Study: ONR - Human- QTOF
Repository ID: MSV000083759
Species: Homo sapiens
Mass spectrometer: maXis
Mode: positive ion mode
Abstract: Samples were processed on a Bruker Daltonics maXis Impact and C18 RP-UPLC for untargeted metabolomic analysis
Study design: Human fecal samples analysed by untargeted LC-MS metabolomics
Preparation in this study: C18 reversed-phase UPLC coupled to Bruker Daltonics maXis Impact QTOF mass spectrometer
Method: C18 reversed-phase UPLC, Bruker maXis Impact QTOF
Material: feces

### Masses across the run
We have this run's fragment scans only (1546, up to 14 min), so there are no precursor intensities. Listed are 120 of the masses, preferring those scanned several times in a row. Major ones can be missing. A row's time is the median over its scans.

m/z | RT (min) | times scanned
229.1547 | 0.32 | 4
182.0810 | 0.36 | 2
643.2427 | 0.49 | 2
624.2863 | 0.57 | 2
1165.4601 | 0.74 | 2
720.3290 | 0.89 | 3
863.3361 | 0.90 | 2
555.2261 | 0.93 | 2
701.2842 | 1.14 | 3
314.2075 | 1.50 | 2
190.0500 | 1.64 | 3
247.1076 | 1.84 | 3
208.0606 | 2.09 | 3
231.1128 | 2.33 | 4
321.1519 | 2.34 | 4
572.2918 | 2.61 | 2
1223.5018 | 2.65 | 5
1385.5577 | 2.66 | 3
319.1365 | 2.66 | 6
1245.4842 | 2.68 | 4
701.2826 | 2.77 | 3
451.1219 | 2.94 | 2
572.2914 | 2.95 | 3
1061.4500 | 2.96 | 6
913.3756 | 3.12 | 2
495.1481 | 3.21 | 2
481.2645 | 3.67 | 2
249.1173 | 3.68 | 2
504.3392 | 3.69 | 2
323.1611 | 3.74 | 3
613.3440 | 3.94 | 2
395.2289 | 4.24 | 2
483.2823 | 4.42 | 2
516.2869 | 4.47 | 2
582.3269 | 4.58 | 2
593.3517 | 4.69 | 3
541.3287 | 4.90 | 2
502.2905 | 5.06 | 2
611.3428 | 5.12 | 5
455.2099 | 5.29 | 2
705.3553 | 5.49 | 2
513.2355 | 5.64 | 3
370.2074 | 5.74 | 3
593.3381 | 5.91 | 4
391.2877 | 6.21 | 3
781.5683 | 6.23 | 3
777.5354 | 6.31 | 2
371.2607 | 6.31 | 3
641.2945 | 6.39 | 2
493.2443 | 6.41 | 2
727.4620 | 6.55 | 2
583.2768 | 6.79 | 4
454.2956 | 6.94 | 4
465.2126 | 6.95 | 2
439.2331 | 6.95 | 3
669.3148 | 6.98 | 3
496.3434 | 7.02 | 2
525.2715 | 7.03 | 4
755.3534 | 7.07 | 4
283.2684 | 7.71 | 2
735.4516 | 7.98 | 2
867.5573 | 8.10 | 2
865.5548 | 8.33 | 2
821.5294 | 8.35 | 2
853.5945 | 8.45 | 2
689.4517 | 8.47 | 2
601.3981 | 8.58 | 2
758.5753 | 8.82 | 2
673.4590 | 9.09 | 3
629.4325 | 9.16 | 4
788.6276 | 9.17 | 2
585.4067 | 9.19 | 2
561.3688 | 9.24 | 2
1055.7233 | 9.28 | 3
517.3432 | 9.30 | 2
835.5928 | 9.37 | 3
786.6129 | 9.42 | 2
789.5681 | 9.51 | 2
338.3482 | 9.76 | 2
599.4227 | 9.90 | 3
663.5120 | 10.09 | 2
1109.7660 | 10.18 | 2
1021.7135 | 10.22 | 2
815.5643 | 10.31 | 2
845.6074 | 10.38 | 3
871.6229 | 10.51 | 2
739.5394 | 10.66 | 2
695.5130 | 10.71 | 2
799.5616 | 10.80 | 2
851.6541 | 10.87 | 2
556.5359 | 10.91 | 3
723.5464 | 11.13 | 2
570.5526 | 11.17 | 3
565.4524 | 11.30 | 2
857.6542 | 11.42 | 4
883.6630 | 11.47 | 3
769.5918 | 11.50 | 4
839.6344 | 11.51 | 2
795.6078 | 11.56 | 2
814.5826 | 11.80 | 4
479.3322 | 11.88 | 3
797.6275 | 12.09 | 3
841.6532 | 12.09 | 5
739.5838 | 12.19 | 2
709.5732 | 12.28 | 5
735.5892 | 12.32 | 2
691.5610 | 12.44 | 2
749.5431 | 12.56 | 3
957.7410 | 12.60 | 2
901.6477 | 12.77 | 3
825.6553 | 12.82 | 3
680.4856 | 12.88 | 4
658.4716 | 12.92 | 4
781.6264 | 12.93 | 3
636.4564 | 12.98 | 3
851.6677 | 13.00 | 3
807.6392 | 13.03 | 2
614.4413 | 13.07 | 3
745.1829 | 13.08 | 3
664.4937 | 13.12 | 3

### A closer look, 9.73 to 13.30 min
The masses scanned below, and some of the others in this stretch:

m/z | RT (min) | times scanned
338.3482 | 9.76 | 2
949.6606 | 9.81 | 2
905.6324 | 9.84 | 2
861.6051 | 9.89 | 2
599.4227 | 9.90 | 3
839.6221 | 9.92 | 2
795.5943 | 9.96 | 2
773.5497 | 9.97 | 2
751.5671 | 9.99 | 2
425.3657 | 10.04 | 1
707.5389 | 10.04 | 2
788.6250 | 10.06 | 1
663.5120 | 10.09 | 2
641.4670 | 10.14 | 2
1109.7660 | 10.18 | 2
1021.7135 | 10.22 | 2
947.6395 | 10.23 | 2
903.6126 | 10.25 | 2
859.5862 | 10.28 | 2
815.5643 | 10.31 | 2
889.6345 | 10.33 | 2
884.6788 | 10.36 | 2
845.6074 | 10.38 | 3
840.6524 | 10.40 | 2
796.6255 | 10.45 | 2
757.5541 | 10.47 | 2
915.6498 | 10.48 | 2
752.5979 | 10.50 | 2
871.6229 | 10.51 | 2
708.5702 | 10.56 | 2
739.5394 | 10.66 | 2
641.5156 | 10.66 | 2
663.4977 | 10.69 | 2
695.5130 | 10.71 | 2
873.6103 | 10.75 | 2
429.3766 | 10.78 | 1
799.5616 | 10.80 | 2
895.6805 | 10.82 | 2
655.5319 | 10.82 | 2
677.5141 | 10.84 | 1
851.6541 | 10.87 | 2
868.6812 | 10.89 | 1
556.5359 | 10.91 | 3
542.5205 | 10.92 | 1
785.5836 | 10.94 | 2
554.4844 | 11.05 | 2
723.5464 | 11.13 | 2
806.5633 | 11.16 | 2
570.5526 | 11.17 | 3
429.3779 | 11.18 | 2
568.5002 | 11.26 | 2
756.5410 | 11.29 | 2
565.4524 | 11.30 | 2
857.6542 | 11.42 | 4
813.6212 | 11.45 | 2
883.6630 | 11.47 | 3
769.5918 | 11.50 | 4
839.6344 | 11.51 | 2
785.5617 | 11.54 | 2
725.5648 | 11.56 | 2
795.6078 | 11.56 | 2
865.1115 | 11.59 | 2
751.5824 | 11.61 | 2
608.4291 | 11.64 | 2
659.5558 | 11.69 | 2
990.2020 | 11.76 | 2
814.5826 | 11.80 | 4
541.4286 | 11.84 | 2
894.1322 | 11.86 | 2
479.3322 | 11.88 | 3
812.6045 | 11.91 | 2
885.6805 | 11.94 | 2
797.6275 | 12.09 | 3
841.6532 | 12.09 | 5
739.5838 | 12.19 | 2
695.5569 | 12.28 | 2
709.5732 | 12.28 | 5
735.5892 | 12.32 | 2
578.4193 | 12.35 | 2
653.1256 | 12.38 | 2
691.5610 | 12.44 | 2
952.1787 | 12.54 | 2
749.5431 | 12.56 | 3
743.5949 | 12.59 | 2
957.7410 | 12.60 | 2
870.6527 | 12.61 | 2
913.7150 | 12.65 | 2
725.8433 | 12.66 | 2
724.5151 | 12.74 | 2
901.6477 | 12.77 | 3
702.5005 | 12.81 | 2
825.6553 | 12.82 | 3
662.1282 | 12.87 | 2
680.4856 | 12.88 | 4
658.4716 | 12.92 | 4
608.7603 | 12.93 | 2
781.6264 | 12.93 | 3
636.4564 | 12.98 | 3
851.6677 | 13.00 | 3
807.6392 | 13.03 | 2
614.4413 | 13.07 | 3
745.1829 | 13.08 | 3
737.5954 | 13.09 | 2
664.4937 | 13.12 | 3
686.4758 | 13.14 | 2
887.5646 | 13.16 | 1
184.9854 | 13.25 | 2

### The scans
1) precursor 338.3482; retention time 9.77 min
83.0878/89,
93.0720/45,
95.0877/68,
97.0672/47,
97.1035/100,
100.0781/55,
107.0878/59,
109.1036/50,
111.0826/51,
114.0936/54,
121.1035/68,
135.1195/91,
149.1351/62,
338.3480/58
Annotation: Fragments with one fitting formula: 121.1035 C9H13+, 114.0936 C6H12NO+, 111.0826 C7H11O+, 107.0878 C8H11+, 95.0877 C7H11+, 93.0720 C7H9+.

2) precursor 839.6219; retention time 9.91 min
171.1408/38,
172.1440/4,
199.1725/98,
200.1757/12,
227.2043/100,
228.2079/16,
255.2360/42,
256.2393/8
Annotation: [M+H]+ of C44H86O14; probably CCCCCCCCCCCC(=O)OCCOCCOCCOCCOCCOCCOCCOCCOCCOCCOCCOC(=O)CCCCCCCCC or a near isomer. (p = 0.72).
Assigned peaks: 171.1408 C10H19O2+ | 199.1725 C12H23O2+ | 227.2043 C14H27O2+ | 255.2360 C16H31O2+

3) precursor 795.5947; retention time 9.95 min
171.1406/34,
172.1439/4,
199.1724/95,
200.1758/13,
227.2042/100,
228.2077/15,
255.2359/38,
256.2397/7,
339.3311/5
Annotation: [M+H]+ of C42H82O13; a weak lead is CCCCCCCCCCCC(=O)OCCOCCOCCOCCOCCOCCOCCOCCOCCOCCOC(=O)CCCCCCCCC or something close to it. (p = 0.68).
Assigned peaks: 171.1406 C10H19O2+ | 199.1724 C12H23O2+ | 227.2042 C14H27O2+ | 255.2359 C16H31O2+ | 339.3311 C22H43O2+

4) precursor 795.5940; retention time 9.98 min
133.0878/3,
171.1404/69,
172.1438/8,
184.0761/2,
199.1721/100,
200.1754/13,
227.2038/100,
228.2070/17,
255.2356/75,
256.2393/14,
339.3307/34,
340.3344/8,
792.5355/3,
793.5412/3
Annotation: [M+H]+ of C42H82O13; a weak lead is CCCCCCCCCCCC(=O)OCCOCCOCCOCCOCCOCCOCCOCCOCCOCCOC(=O)CCCCCCCCC or something close to it. (p = 0.66).
Assigned peaks: 171.1404 C10H19O2+ | 199.1721 C12H23O2+ | 227.2038 C14H27O2+ | 255.2356 C16H31O2+ | 339.3307 C22H43O2+

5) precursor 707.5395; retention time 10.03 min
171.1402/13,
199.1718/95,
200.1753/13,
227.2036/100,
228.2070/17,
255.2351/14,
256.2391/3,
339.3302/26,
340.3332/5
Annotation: Ion formula probably C38H75O11+. (p = 0.54).
Assigned peaks: 171.1402 C10H19O2+ | 199.1718 C12H23O2+ | 227.2036 C14H27O2+ | 255.2351 C16H31O2+ | 339.3302 C22H43O2+
Structure candidates for C38H74O11 [M+H]+, most likely first: CCCCCCCCCCCCCC(=O)OCCOCCOCCOCCOCCOCCOCCOCCOC(=O)CCCCCCC (in silico) 0.14 | something else 0.86

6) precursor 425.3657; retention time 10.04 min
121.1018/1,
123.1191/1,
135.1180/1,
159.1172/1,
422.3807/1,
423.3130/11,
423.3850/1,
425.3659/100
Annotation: Fragments with one fitting formula: 135.1180 C10H15+, 123.1191 C9H15+.

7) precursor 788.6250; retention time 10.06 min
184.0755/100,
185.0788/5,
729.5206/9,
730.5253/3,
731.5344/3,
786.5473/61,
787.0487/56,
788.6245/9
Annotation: phosphatidylcholine; PC 36:1; C44H86NO8P; [M+H]+.

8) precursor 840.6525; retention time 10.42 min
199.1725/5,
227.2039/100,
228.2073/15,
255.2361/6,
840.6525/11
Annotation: [M+NH4]+ of C44H86O13; probably CCCCCCCCCCCC(=O)OCCOCCOCCOCCOCCOCCOCCOCCOCCOCCOC(=O)CCCCCCCCCCC or a near isomer. (p = 0.79).
Assigned peaks: 199.1725 C12H23O2+ | 227.2039 C14H27O2+ | 255.2361 C16H31O2+ | 840.6525 C44H90NO13+ precursor

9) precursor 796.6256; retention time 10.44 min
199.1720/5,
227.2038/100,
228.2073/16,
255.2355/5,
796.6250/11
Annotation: [M+NH4]+ of C42H82O12; a weak lead is CCCCCCCCCCCC(=O)OCCOCCOCCOCCOCCOCCOCCOCCOCCOC(=O)CCCCCCCCCCC or something close to it. (p = 0.59).
Assigned peaks: 199.1720 C12H23O2+ | 227.2038 C14H27O2+ | 255.2355 C16H31O2+ | 796.6250 C42H86NO12+ precursor

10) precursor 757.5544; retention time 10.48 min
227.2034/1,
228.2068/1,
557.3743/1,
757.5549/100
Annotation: Ion C40H78NaO11+, likely [M+Na]+ of C40H78O11; structure open. Another ion of the same compound would help confirm this. (p = 0.86).
Assigned peaks: 227.2034 C14H27O2+ | 557.3743 C28H54NaO9+ | 757.5549 C40H78NaO11+ precursor

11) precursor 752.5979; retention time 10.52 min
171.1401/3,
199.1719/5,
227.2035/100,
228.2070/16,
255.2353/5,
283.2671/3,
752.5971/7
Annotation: Appears at about the same time as scan 10, and the two masses fit one molecule, C40H78O11, as [M+Na]+ there and [M+NH4]+ here. [M+NH4]+ of C40H78O11; a weak lead is CCCCCCCCCCCC(=O)OCCOCCOCCOCCOCCOCCOCCOCCOC(=O)CCCCCCCCCCC or something close to it. (p = 0.52). Likely class: Glycerolipids.
Assigned peaks: 199.1719 C12H23O2+ | 227.2035 C14H27O2+ | 255.2353 C16H31O2+ | 752.5971 C40H82NO11+ precursor

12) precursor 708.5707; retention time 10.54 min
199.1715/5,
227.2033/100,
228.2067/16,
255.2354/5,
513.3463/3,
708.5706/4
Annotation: Ion C38H78NO10+, likely [M+NH4]+ of C38H74O10; structure open. (p = 0.95). Likely class: Glycerolipids.
Assigned peaks: 199.1715 C12H23O2+ | 227.2033 C14H27O2+ | 255.2354 C16H31O2+ | 708.5706 C38H78NO10+ precursor
Structure candidates for C38H74O10 [M+NH4]+, most likely first: CCCCCCCCCCCC(=O)OCCOCCOCCOCCOCCOCCOCCOC(=O)CCCCCCCCCCC 0.48 | something else 0.52

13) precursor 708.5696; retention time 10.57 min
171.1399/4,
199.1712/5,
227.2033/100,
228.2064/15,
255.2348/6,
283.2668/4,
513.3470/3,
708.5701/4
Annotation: Ion C38H78NO10+, likely [M+NH4]+ of C38H74O10; structure open. (p = 0.96). Likely class: Glycerolipids.
Assigned peaks: 171.1399 C10H19O2+ | 199.1712 C12H23O2+ | 227.2033 C14H27O2+ | 255.2348 C16H31O2+ | 283.2668 C18H35O2+ | 708.5701 C38H78NO10+ precursor
Structure candidates for C38H74O10 [M+NH4]+, most likely first: CCCCCCCCCCCC(=O)OCCOCCOCCOCCOCCOCCOCCOC(=O)CCCCCCCCCCC 0.48 | something else 0.52

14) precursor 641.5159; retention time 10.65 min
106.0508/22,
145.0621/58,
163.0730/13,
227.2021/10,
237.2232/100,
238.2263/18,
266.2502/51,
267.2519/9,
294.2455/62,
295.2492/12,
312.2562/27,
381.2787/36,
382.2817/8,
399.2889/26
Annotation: Ion C36H69N2O7+, likely [M+H]+ of C36H68N2O7; structure open. This scan alone may not settle the call. (p = 0.89).
Assigned peaks: 106.0508 C3H8NO3+ | 145.0621 C5H9N2O3+ | 163.0730 C5H11N2O4+ | 227.2021 C14H27O2+ | 237.2232 C16H29O+ | 266.2502 C17H32NO+ | 294.2455 C18H32NO2+ | 312.2562 C18H34NO3+ | 381.2787 C21H37N2O4+ | 399.2889 C21H39N2O5+
Structure candidates for C36H68N2O7 [M+H]+, most likely first: Topostin D (D640), CCCCCCCCCCCCCC(CC(=O)NCC(=O)NC(CO)C(=O)O)OC(=O)CCCCCCCCCCCC(C)C 0.17 | CC(C)CCCCCCCCCCCC(=O)OC(CCCCCCCCCCC(C)C)CC(=O)NCC(=O)NC(CO)C(=O)O 0.16 | NAGlySer 15:0/16:0, CCCCCCCCCCCCCCC(=O)OC(CCCCCCCC)CCCCCCC(=O)NCC(=O)NC(CO)C(=O)O 0.10 | something else 0.57

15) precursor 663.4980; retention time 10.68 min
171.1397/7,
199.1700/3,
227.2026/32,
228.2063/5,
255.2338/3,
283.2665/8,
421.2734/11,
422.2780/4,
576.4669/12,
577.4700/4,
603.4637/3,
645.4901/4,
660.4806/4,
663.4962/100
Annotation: Comes out with scan 14, and the two masses fit one molecule, C36H68N2O7, as [M+H]+ there and [M+Na]+ here. [M+Na]+ of C36H68N2O7; a weak lead is Topostin D (D640), CCCCCCCCCCCCCC(CC(=O)NCC(=O)NC(CO)C(=O)O)OC(=O)CCCCCCCCCCCC(C)C or something close to it. (p = 0.52). Likely class: Carboxylic acids and derivatives. This scan alone may not settle the call.
Assigned peaks: 171.1397 C10H19O2+ | 199.1700 C12H23O2+ | 227.2026 C14H27O2+ | 255.2338 C16H31O2+ | 283.2665 C18H35O2+ | 421.2734 C21H38N2NaO5+ | 603.4637 C35H64NaO6+ | 645.4901 C36H66N2NaO6+ | 663.4962 C36H68N2NaO7+ precursor

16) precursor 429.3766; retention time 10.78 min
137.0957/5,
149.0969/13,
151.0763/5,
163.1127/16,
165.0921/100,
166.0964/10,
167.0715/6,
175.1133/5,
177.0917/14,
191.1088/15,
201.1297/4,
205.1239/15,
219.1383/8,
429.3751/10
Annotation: Ion formula C29H49O2+; adduct and structure open. (p = 0.99).
Assigned peaks: 137.0957 C9H13O+ | 149.0969 C10H13O+ | 151.0763 C9H11O2+ | 163.1127 C11H15O+ | 165.0921 C10H13O2+ | 175.1133 C12H15O+ | 177.0917 C11H13O2+ | 191.1088 C12H15O2+ | 201.1297 C14H17O+ | 205.1239 C13H17O2+ | 219.1383 C14H19O2+ | 429.3751 C29H49O2+ precursor
Structure candidates, most likely first: Cc1c(C)c2c(c(C)c1O)C=CC(C)(CCCC(C)CCCC(C)CCCC(C)C)O2 as [M+H]+ 0.12 | Tocopherylquinone, CC1=C(C)C(=O)C(CCC(C)(O)CCCC(C)CCCC(C)CCCC(C)C)=C(C)C1=O as [M+H-H2O]+ 0.09 | Cc1c(C)c2c(c(C)c1O)CCC(C)(CCCC(C)CCCC(C)CCCC(C)(C)O)O2 as [M+H-H2O]+ 0.04 | 13-hydroxy-alpha-tocopherol, Cc1c(C)c2c(c(C)c1O)CCC(C)(CCCC(C)CCCC(C)CCCC(C)CO)O2 as [M+H-H2O]+ 0.03 | something else 0.72

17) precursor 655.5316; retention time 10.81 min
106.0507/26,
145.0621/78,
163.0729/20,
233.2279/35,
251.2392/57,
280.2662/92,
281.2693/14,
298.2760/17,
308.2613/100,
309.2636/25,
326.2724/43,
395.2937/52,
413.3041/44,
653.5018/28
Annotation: Ion C37H71N2O7+, likely [M+H]+ of C37H70N2O7; structure open. (p = 1.00). Likely class: Carboxylic acids and derivatives.
Assigned peaks: 106.0507 C3H8NO3+ | 145.0621 C5H9N2O3+ | 163.0729 C5H11N2O4+ | 233.2279 C17H29+ | 251.2392 C17H31O+ | 280.2662 C18H34NO+ | 298.2760 C18H36NO2+ | 308.2613 C19H34NO2+ | 326.2724 C19H36NO3+ | 395.2937 C22H39N2O4+ | 413.3041 C22H41N2O5+
Structure candidates for C37H70N2O7 [M+H]+, most likely first: CC(C)CCCCCCCCCCCC(=O)OC(CCCCCCCCCCCC(C)C)CC(=O)NCC(=O)NC(CO)C(=O)O 0.49 | NAGlySer 15:0/17:0, CCCCCCCCCCCCCCC(=O)OC(CCCCCCCC)CCCCCCCC(=O)NCC(=O)NC(CO)C(=O)O 0.05 | something else 0.46

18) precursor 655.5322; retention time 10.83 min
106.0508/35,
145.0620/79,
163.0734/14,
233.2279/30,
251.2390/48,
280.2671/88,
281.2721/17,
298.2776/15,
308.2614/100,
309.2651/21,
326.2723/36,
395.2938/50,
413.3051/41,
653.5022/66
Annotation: Ion C37H71N2O7+, likely [M+H]+ of C37H70N2O7; structure open. (p = 0.93). Likely class: Carboxylic acids and derivatives. This scan alone may not settle the call.
Assigned peaks: 106.0508 C3H8NO3+ | 145.0620 C5H9N2O3+ | 163.0734 C5H11N2O4+ | 233.2279 C17H29+ | 251.2390 C17H31O+ | 280.2671 C18H34NO+ | 298.2776 C18H36NO2+ | 308.2614 C19H34NO2+ | 326.2723 C19H36NO3+ | 395.2938 C22H39N2O4+ | 413.3051 C22H41N2O5+
Structure candidates for C37H70N2O7 [M+H]+, most likely first: CC(C)CCCCCCCCCCCC(=O)OC(CCCCCCCCCCCC(C)C)CC(=O)NCC(=O)NC(CO)C(=O)O 0.44 | NAGlySer 15:0/17:0, CCCCCCCCCCCCCCC(=O)OC(CCCCCCCC)CCCCCCCC(=O)NCC(=O)NC(CO)C(=O)O 0.05 | something else 0.51

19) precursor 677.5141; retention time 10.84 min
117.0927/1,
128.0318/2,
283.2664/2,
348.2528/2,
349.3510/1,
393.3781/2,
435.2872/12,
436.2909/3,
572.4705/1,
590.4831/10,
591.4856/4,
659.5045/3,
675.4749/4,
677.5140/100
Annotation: Comes out with scan 17, and the two masses fit one molecule, C37H70N2O7, as [M+H]+ there and [M+Na]+ here. That would make the ion C37H70N2NaO7+.
Assigned peaks: 117.0927 C6H13O2+ | 128.0318 C3H7NNaO3+ | 283.2664 C18H35O2+ | 349.3510 C24H45O+ | 393.3781 C26H49O2+ | 435.2872 C22H40N2NaO5+ | 659.5045 C37H68N2NaO6+ | 677.5140 C37H70N2NaO7+ precursor
Structure candidates for C37H70N2O7 [M+Na]+, most likely first: CC(C)CCCCCCCCCCCC(=O)OC(CCCCCCCCCCCC(C)C)CC(=O)NCC(=O)NC(CO)C(=O)O 0.48 | NAGlySer 15:0/17:0, CCCCCCCCCCCCCCC(=O)OC(CCCCCCCC)CCCCCCCC(=O)NCC(=O)NC(CO)C(=O)O 0.07 | CCCC(C)CCCCCCCCCC(CC(=O)NCC(=O)NC(CO)C(=O)O)OC(=O)CCCCCCCCCCCC(C)C 0.05 | something else 0.40

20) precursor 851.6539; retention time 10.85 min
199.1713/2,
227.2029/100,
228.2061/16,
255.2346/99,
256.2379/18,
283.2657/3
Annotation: Ion formula probably C46H91O13+. Another ion of the same compound would help confirm this. (p = 0.64).
Assigned peaks: 227.2029 C14H27O2+ | 255.2346 C16H31O2+

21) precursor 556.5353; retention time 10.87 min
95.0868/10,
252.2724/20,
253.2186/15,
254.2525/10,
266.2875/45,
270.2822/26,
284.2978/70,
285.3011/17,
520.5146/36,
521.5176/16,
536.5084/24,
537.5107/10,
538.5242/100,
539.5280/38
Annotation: Likely the lipid Cer 34:0;O3 (C34H69NO4, [M+H]+). (p = 0.85).
Assigned peaks: 95.0868 C7H11+ | 252.2724 C17H34N+ | 253.2186 C16H29O2+ | 266.2875 C18H36N+ | 270.2822 C17H36NO+ | 284.2978 C18H38NO+ | 520.5146 C34H66NO2+ | 538.5242 C34H68NO3+

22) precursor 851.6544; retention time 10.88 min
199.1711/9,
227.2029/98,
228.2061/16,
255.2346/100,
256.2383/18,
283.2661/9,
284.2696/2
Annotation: Ion formula probably C46H91O13+. Another ion of the same compound would help confirm this. (p = 0.74).
Assigned peaks: 199.1711 C12H23O2+ | 227.2029 C14H27O2+ | 255.2346 C16H31O2+ | 283.2661 C18H35O2+

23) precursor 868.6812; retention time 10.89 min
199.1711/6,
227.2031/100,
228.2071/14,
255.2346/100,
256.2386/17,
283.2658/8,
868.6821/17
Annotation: Ion C46H94NO13+, likely [M+NH4]+ of C46H90O13; structure open. (p = 0.93). Likely class: Glycerolipids.
Assigned peaks: 199.1711 C12H23O2+ | 227.2031 C14H27O2+ | 255.2346 C16H31O2+ | 283.2658 C18H35O2+ | 868.6821 C46H94NO13+ precursor
Structure candidates for C46H90O13 [M+NH4]+, most likely first: CCCCCCCCCCCCCC(=O)OCCOCCOCCOCCOCCOCCOCCOCCOCCOCCOC(=O)CCCCCCCCCCC (in silico) 0.22 | something else 0.78

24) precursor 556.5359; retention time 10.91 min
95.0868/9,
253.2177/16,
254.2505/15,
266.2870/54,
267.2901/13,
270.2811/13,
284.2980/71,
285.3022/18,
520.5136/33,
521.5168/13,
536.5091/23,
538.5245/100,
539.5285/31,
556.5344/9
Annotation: Likely the lipid Cer 34:0;O3 (C34H69NO4, [M+H]+). (p = 0.85).
Assigned peaks: 95.0868 C7H11+ | 253.2177 C16H29O2+ | 254.2505 C16H32NO+ | 266.2870 C18H36N+ | 270.2811 C17H36NO+ | 284.2980 C18H38NO+ | 520.5136 C34H66NO2+ | 538.5245 C34H68NO3+ | 556.5344 C34H70NO4+ precursor

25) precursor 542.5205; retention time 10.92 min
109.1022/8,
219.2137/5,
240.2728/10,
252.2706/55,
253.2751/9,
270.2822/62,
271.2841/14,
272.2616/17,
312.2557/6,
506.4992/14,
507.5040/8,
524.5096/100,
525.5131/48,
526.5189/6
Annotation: Ion C33H68NO4+, likely [M+H]+ of C33H67NO4; structure open. (p = 0.99).
Assigned peaks: 109.1022 C8H13+ | 219.2137 C16H27+ | 252.2706 C17H34N+ | 270.2822 C17H36NO+ | 272.2616 C16H34NO2+ | 506.4992 C33H64NO2+ | 524.5096 C33H66NO3+

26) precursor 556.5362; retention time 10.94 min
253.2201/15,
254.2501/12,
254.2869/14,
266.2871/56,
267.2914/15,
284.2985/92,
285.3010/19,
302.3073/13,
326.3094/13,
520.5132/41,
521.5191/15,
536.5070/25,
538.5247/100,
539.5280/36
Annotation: Likely the lipid Cer 34:0;O3 (C34H69NO4, [M+H]+). This scan alone may not settle the call. (p = 0.81).
Assigned peaks: 253.2201 C16H29O2+ | 254.2501 C16H32NO+ | 254.2869 C17H36N+ | 266.2871 C18H36N+ | 284.2985 C18H38NO+ | 302.3073 C18H40NO2+ | 326.3094 C20H40NO2+ | 520.5132 C34H66NO2+ | 538.5247 C34H68NO3+

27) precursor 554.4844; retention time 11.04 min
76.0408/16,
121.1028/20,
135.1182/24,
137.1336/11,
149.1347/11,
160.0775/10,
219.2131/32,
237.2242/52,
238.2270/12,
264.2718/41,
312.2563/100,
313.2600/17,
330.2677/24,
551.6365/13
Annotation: Fragments with one fitting formula: 149.1347 C11H17+, 137.1336 C10H17+, 135.1182 C10H15+, 121.1028 C9H13+, 76.0408 C2H6NO2+. Tentative formulas, best first: C33H64NO5+, score 0.43.

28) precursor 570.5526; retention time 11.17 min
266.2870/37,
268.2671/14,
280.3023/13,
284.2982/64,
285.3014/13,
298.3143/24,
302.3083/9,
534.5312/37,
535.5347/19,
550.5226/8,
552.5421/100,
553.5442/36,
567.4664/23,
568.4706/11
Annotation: A weak lead: Cer 35:0;O3, C35H71NO4, [M+H]+. (p = 0.51).
Assigned peaks: 266.2870 C18H36N+ | 268.2671 C17H34NO+ | 280.3023 C19H38N+ | 284.2982 C18H38NO+ | 298.3143 C19H40NO+ | 302.3083 C18H40NO2+ | 534.5312 C35H68NO2+ | 552.5421 C35H70NO3+

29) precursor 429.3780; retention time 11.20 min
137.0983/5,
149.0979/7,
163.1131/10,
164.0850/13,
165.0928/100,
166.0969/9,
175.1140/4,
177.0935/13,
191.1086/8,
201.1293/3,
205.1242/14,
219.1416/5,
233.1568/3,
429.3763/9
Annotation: Ion C29H49O2+, likely [M+H]+ of C29H48O2; structure open. (p = 0.74). Likely class: Prenol lipids.
Assigned peaks: 137.0983 C9H13O+ | 149.0979 C10H13O+ | 163.1131 C11H15O+ | 165.0928 C10H13O2+ | 177.0935 C11H13O2+ | 191.1086 C12H15O2+ | 205.1242 C13H17O2+ | 219.1416 C14H19O2+ | 429.3763 C29H49O2+ precursor

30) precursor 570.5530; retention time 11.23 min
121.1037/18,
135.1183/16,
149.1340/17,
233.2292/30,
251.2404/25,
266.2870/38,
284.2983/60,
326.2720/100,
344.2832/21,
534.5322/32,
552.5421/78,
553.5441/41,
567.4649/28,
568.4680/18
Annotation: Ion formula C35H72NO4+; adduct and structure open. (p = 0.91). Likely class: Sphingolipids. This scan alone may not settle the call.
Assigned peaks: 135.1183 C10H15+ | 149.1340 C11H17+ | 233.2292 C17H29+ | 251.2404 C17H31O+ | 266.2870 C18H36N+ | 284.2983 C18H38NO+ | 344.2832 C19H38NO4+ | 534.5322 C35H68NO2+ | 552.5421 C35H70NO3+

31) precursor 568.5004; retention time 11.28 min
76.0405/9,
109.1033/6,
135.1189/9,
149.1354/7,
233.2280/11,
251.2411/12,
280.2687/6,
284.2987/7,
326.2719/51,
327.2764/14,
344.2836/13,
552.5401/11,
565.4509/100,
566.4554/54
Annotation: Ion formula C34H66NO5+; adduct and structure open. Much of the strong signal is not assigned to this ion.

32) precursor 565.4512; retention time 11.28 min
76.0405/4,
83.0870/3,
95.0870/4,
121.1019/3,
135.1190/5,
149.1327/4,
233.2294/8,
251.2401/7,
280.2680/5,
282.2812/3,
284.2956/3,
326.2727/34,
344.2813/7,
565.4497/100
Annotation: Fragments with one fitting formula: 135.1190 C10H15+, 95.0870 C7H11+, 83.0870 C6H11+, 76.0405 C2H6NO2+.

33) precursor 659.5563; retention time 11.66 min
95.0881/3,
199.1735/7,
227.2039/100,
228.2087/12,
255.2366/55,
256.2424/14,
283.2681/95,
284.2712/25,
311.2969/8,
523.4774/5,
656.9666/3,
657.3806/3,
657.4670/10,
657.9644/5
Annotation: [M+H]+ of C38H74O8; probably CCCCCCCCCCCCCCCC(=O)OCCOCCOCCOCCOCCOC(=O)CCCCCCCCCCC or a near isomer. Much of the strong signal is not assigned to this ion.

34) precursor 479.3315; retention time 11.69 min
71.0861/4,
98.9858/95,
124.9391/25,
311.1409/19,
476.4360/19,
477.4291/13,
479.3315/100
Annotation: Tentative formulas, best first: C28H48O4P+, score 0.47.

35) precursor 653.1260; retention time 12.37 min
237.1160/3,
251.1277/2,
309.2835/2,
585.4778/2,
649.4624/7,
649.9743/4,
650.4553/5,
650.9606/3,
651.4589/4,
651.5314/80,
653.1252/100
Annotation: Reads as inorganic or metal-containing ion. (p = 0.80)

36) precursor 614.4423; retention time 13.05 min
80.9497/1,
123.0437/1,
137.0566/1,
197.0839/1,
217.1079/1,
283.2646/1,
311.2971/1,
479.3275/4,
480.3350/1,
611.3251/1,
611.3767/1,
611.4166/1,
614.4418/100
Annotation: Tentative formulas, best first: C37H60NO6+, score 0.17.

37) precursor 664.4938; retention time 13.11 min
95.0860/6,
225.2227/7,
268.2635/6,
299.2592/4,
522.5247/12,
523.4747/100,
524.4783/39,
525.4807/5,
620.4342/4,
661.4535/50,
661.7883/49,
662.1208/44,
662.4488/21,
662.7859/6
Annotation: [M+H]+ of PE 30:0, C35H70NO8P (rule-based lipid annotation).
Assigned peaks: 95.0860 C7H11+ | 225.2227 C15H29O+ | 268.2635 C17H34NO+ | 523.4747 C33H63O4+

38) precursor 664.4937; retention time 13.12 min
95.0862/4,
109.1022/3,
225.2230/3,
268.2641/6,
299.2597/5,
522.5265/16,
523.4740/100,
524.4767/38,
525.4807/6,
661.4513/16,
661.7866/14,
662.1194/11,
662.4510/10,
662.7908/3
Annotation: phosphatidylethanolamine; PE 30:0; C35H70NO8P; [M+H]+. Only the total of carbons and double bonds is known.
Assigned peaks: 95.0862 C7H11+ | 268.2641 C17H34NO+ | 299.2597 C18H35O3+ | 522.5265 C34H68NO2+ | 523.4740 C33H63O4+

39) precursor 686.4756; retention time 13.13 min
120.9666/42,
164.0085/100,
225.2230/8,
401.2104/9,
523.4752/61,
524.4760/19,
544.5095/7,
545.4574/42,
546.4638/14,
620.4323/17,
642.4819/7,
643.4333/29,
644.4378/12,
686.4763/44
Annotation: Elutes with scan 37, and together they fit one molecule, C35H70NO8P, as [M+H]+ there and [M+Na]+ here. So this ion is probably C35H70NNaO8P+.
Assigned peaks: 164.0085 C2H8NNaO4P+ | 225.2230 C15H29O+ | 401.2104 C18H35NaO6P+ | 544.5095 C34H67NNaO2+ | 545.4574 C33H62NaO4+ | 546.4638 C31H65NO4P+ | 642.4819 C34H70NNaO6P+ | 643.4333 C33H65NaO8P+ | 686.4763 C35H70NNaO8P+ precursor

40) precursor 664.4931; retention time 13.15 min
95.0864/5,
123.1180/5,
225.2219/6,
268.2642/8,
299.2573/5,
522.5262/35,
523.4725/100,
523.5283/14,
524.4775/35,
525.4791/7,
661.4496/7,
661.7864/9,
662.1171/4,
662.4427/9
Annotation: Fragments are those of a phosphatidylethanolamine. Mass fits PE 30:0, C35H70NO8P, as [M+H]+.
Assigned peaks: 95.0864 C7H11+ | 123.1180 C9H15+ | 225.2219 C15H29O+ | 268.2642 C17H34NO+ | 299.2573 C18H35O3+ | 522.5262 C34H68NO2+ | 523.4725 C33H63O4+

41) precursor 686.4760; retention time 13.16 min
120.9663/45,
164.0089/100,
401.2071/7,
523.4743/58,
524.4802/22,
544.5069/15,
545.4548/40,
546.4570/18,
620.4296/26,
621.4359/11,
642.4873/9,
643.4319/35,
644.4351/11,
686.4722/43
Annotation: Elutes with scan 37, and the two masses fit one molecule, C35H70NO8P, as [M+H]+ there and [M+Na]+ here. That would make the ion C35H70NNaO8P+.
Assigned peaks: 164.0089 C2H8NNaO4P+ | 401.2071 C18H35NaO6P+ | 545.4548 C33H62NaO4+ | 642.4873 C34H70NNaO6P+ | 643.4319 C33H65NaO8P+ | 686.4722 C35H70NNaO8P+ precursor

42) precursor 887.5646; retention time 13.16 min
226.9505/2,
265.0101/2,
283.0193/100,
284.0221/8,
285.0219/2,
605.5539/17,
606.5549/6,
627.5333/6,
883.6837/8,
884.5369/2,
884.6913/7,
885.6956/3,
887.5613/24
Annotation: Ion C45H85NaO13P+, likely [M+Na]+ of C45H85O13P; structure open. (p = 0.96)

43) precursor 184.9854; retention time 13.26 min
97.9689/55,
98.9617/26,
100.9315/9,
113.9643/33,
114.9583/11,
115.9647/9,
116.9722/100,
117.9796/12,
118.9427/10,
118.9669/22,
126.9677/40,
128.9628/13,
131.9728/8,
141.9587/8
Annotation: Reads as inorganic or metal-containing ion. (p = 0.80)

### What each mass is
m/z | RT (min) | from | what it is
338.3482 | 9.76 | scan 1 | unknown
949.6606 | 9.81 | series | probably a PEG-type polymer or detergent, one of a series 44.026 Da apart in neutral mass
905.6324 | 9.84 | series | probably a PEG-type polymer or detergent, one of a series 44.026 Da apart in neutral mass
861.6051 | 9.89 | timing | probably [M+Na]+ of the molecule that gives 839.6221 (C44H86O14), usually a lab contaminant
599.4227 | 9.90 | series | probably a PEG-type polymer or detergent, one of a series 44.026 Da apart in neutral mass
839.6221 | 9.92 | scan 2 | likely CCCCCCCCCCCC(=O)OCCOCCOCCOCCOCCOCCOCCOCCOCCOCCOCCOC(=O)CCCCCCCCC or an isomer, C44H86O14 [M+H]+, usually a lab contaminant
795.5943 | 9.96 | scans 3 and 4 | tentatively CCCCCCCCCCCC(=O)OCCOCCOCCOCCOCCOCCOCCOCCOCCOCCOC(=O)CCCCCCCCC or an isomer, C42H82O13 [M+H]+, usually a lab contaminant
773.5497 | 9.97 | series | probably a PEG-type polymer or detergent, one of a series 44.026 Da apart in neutral mass
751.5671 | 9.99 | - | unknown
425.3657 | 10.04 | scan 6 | unknown
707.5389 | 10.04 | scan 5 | tentatively C38H75O11+
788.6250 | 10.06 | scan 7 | PC 36:1, C44H86NO8P [M+H]+
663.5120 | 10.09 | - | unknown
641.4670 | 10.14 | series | probably a PEG-type polymer or detergent, one of a series 44.026 Da apart in neutral mass
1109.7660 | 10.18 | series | probably a PEG-type polymer or detergent, one of a series 44.026 Da apart in neutral mass
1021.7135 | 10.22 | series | probably a PEG-type polymer or detergent, one of a series 44.026 Da apart in neutral mass
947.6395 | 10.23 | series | probably a PEG-type polymer or detergent, one of a series 44.026 Da apart in neutral mass
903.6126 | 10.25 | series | probably a PEG-type polymer or detergent, one of a series 44.026 Da apart in neutral mass
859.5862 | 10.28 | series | probably a PEG-type polymer or detergent, one of a series 44.026 Da apart in neutral mass
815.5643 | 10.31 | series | probably a PEG-type polymer or detergent, one of a series 44.026 Da apart in neutral mass
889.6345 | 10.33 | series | probably a PEG-type polymer or detergent, one of a series 44.026 Da apart in neutral mass
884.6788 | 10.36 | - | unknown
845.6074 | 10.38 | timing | probably [M+Na]+ of the molecule that gives 840.6524 (C44H86O13), usually a lab contaminant
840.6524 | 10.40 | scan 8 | likely CCCCCCCCCCCC(=O)OCCOCCOCCOCCOCCOCCOCCOCCOCCOCCOC(=O)CCCCCCCCCCC or an isomer, C44H86O13 [M+NH4]+, usually a lab contaminant
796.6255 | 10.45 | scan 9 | tentatively CCCCCCCCCCCC(=O)OCCOCCOCCOCCOCCOCCOCCOCCOCCOC(=O)CCCCCCCCCCC or an isomer, C42H82O12 [M+NH4]+, usually a lab contaminant
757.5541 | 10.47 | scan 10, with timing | probably [M+Na]+ of the molecule that gives 752.5979 (C40H78O11), usually a lab contaminant
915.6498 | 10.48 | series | probably a PEG-type polymer or detergent, one of a series 44.026 Da apart in neutral mass
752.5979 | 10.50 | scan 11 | tentatively CCCCCCCCCCCC(=O)OCCOCCOCCOCCOCCOCCOCCOCCOC(=O)CCCCCCCCCCC or an isomer, C40H78O11 [M+NH4]+, usually a lab contaminant
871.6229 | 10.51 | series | probably a PEG-type polymer or detergent, one of a series 44.026 Da apart in neutral mass
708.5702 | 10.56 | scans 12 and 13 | probably C38H74O10 [M+NH4]+
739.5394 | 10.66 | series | probably a PEG-type polymer or detergent, one of a series 44.026 Da apart in neutral mass
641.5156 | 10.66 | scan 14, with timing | probably [M+H]+ of the molecule that gives 663.4977 (tentatively Topostin D (D640) or an isomer)
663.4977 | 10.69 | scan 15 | tentatively Topostin D (D640) or an isomer, C36H68N2O7 [M+Na]+
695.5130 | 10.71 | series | probably a PEG-type polymer or detergent, one of a series 44.026 Da apart in neutral mass
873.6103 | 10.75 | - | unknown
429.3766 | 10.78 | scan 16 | C29H49O2+
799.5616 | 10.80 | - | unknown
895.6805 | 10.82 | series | probably a PEG-type polymer or detergent, one of a series 44.026 Da apart in neutral mass
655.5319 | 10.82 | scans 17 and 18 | probably C37H70N2O7 [M+H]+
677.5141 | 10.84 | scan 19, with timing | probably [M+Na]+ of the molecule that gives 655.5319 (C37H70N2O7)
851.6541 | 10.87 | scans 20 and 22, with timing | probably [M+H]+ of the molecule that gives 868.6812 (C46H90O13)
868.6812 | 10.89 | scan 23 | probably C46H90O13 [M+NH4]+
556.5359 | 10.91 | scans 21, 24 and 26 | likely Cer 34:0;O3, C34H69NO4 [M+H]+
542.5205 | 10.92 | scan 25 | probably C33H67NO4 [M+H]+
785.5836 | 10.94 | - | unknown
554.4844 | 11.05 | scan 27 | unknown
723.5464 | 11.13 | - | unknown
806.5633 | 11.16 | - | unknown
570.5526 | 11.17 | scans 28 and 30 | tentatively Cer 35:0;O3, C35H71NO4 [M+H]+
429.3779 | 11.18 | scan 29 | probably C29H48O2 [M+H]+
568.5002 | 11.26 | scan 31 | probably C34H66NO5+ (the spectrum may be mixed)
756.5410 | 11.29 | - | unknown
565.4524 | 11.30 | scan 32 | unknown
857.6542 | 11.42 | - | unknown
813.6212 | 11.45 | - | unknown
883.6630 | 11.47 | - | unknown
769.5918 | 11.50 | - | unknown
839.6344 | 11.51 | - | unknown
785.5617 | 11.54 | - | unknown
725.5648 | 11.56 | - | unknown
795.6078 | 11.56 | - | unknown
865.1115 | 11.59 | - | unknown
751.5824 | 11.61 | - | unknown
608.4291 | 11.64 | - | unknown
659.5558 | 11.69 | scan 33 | likely CCCCCCCCCCCCCCCC(=O)OCCOCCOCCOCCOCCOC(=O)CCCCCCCCCCC or an isomer, C38H74O8 [M+H]+ (the spectrum may be mixed), usually a lab contaminant
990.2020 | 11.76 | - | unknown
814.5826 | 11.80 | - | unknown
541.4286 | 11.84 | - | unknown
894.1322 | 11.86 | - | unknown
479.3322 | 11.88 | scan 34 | unknown
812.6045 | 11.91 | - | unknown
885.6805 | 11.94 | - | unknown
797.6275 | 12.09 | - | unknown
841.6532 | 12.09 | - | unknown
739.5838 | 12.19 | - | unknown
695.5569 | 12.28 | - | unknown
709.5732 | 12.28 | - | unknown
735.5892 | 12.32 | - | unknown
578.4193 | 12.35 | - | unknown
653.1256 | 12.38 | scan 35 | probably an inorganic or metal-containing ion
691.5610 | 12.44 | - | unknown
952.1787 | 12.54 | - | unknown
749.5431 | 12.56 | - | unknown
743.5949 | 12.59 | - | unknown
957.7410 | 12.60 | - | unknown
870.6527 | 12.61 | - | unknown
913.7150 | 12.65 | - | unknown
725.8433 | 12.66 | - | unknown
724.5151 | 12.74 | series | probably a PEG-type polymer or detergent, one of a series 44.026 Da apart in neutral mass
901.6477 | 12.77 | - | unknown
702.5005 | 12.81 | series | probably a PEG-type polymer or detergent, one of a series 44.026 Da apart in neutral mass
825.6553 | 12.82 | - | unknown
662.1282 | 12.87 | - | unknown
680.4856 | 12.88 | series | probably a PEG-type polymer or detergent, one of a series 44.026 Da apart in neutral mass
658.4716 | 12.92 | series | probably a PEG-type polymer or detergent, one of a series 44.026 Da apart in neutral mass
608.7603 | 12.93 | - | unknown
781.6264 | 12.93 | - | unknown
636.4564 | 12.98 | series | probably a PEG-type polymer or detergent, one of a series 44.026 Da apart in neutral mass
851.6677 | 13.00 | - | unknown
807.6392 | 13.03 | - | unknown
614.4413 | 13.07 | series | probably a PEG-type polymer or detergent, one of a series 44.026 Da apart in neutral mass
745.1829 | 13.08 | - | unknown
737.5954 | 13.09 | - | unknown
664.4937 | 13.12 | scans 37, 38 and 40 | PE 30:0, C35H70NO8P [M+H]+
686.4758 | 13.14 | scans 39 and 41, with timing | probably [M+Na]+ of the molecule that gives 664.4937 (PE 30:0)
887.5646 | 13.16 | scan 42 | probably C45H85O13P [M+Na]+
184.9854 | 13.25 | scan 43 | probably an inorganic or metal-containing ion

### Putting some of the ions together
- At 9.92 min, 2 masses probably come from one molecule, likely CCCCCCCCCCCC(=O)OCCOCCOCCOCCOCCOCCOCCOCCOCCOCCOCCOC(=O)CCCCCCCCC or an isomer (C44H86O14), usually a lab contaminant: 839.6221 [M+H]+ and 861.6051 [M+Na]+.
- At 10.40 min, 2 masses probably come from one molecule, likely CCCCCCCCCCCC(=O)OCCOCCOCCOCCOCCOCCOCCOCCOCCOCCOC(=O)CCCCCCCCCCC or an isomer (C44H86O13), usually a lab contaminant: 840.6524 [M+NH4]+ and 845.6074 [M+Na]+.
- At 10.50 min, 2 masses probably come from one molecule, tentatively CCCCCCCCCCCC(=O)OCCOCCOCCOCCOCCOCCOCCOCCOC(=O)CCCCCCCCCCC or an isomer (C40H78O11), usually a lab contaminant: 752.5979 [M+NH4]+ and 757.5541 [M+Na]+.
- At 10.69 min, 2 masses probably come from one molecule, tentatively Topostin D (D640) or an isomer (C36H68N2O7): 663.4977 [M+Na]+ and 641.5156 [M+H]+.
- At 10.82 min, 2 masses probably come from one molecule, C37H70N2O7: 655.5319 [M+H]+ and 677.5141 [M+Na]+.
- At 10.89 min, 2 masses probably come from one molecule, C46H90O13: 868.6812 [M+NH4]+ and 851.6541 [M+H]+.
- At 13.12 min, 2 masses probably come from one molecule, PE 30:0 (C35H70NO8P): 664.4937 [M+H]+ and 686.4758 [M+Na]+.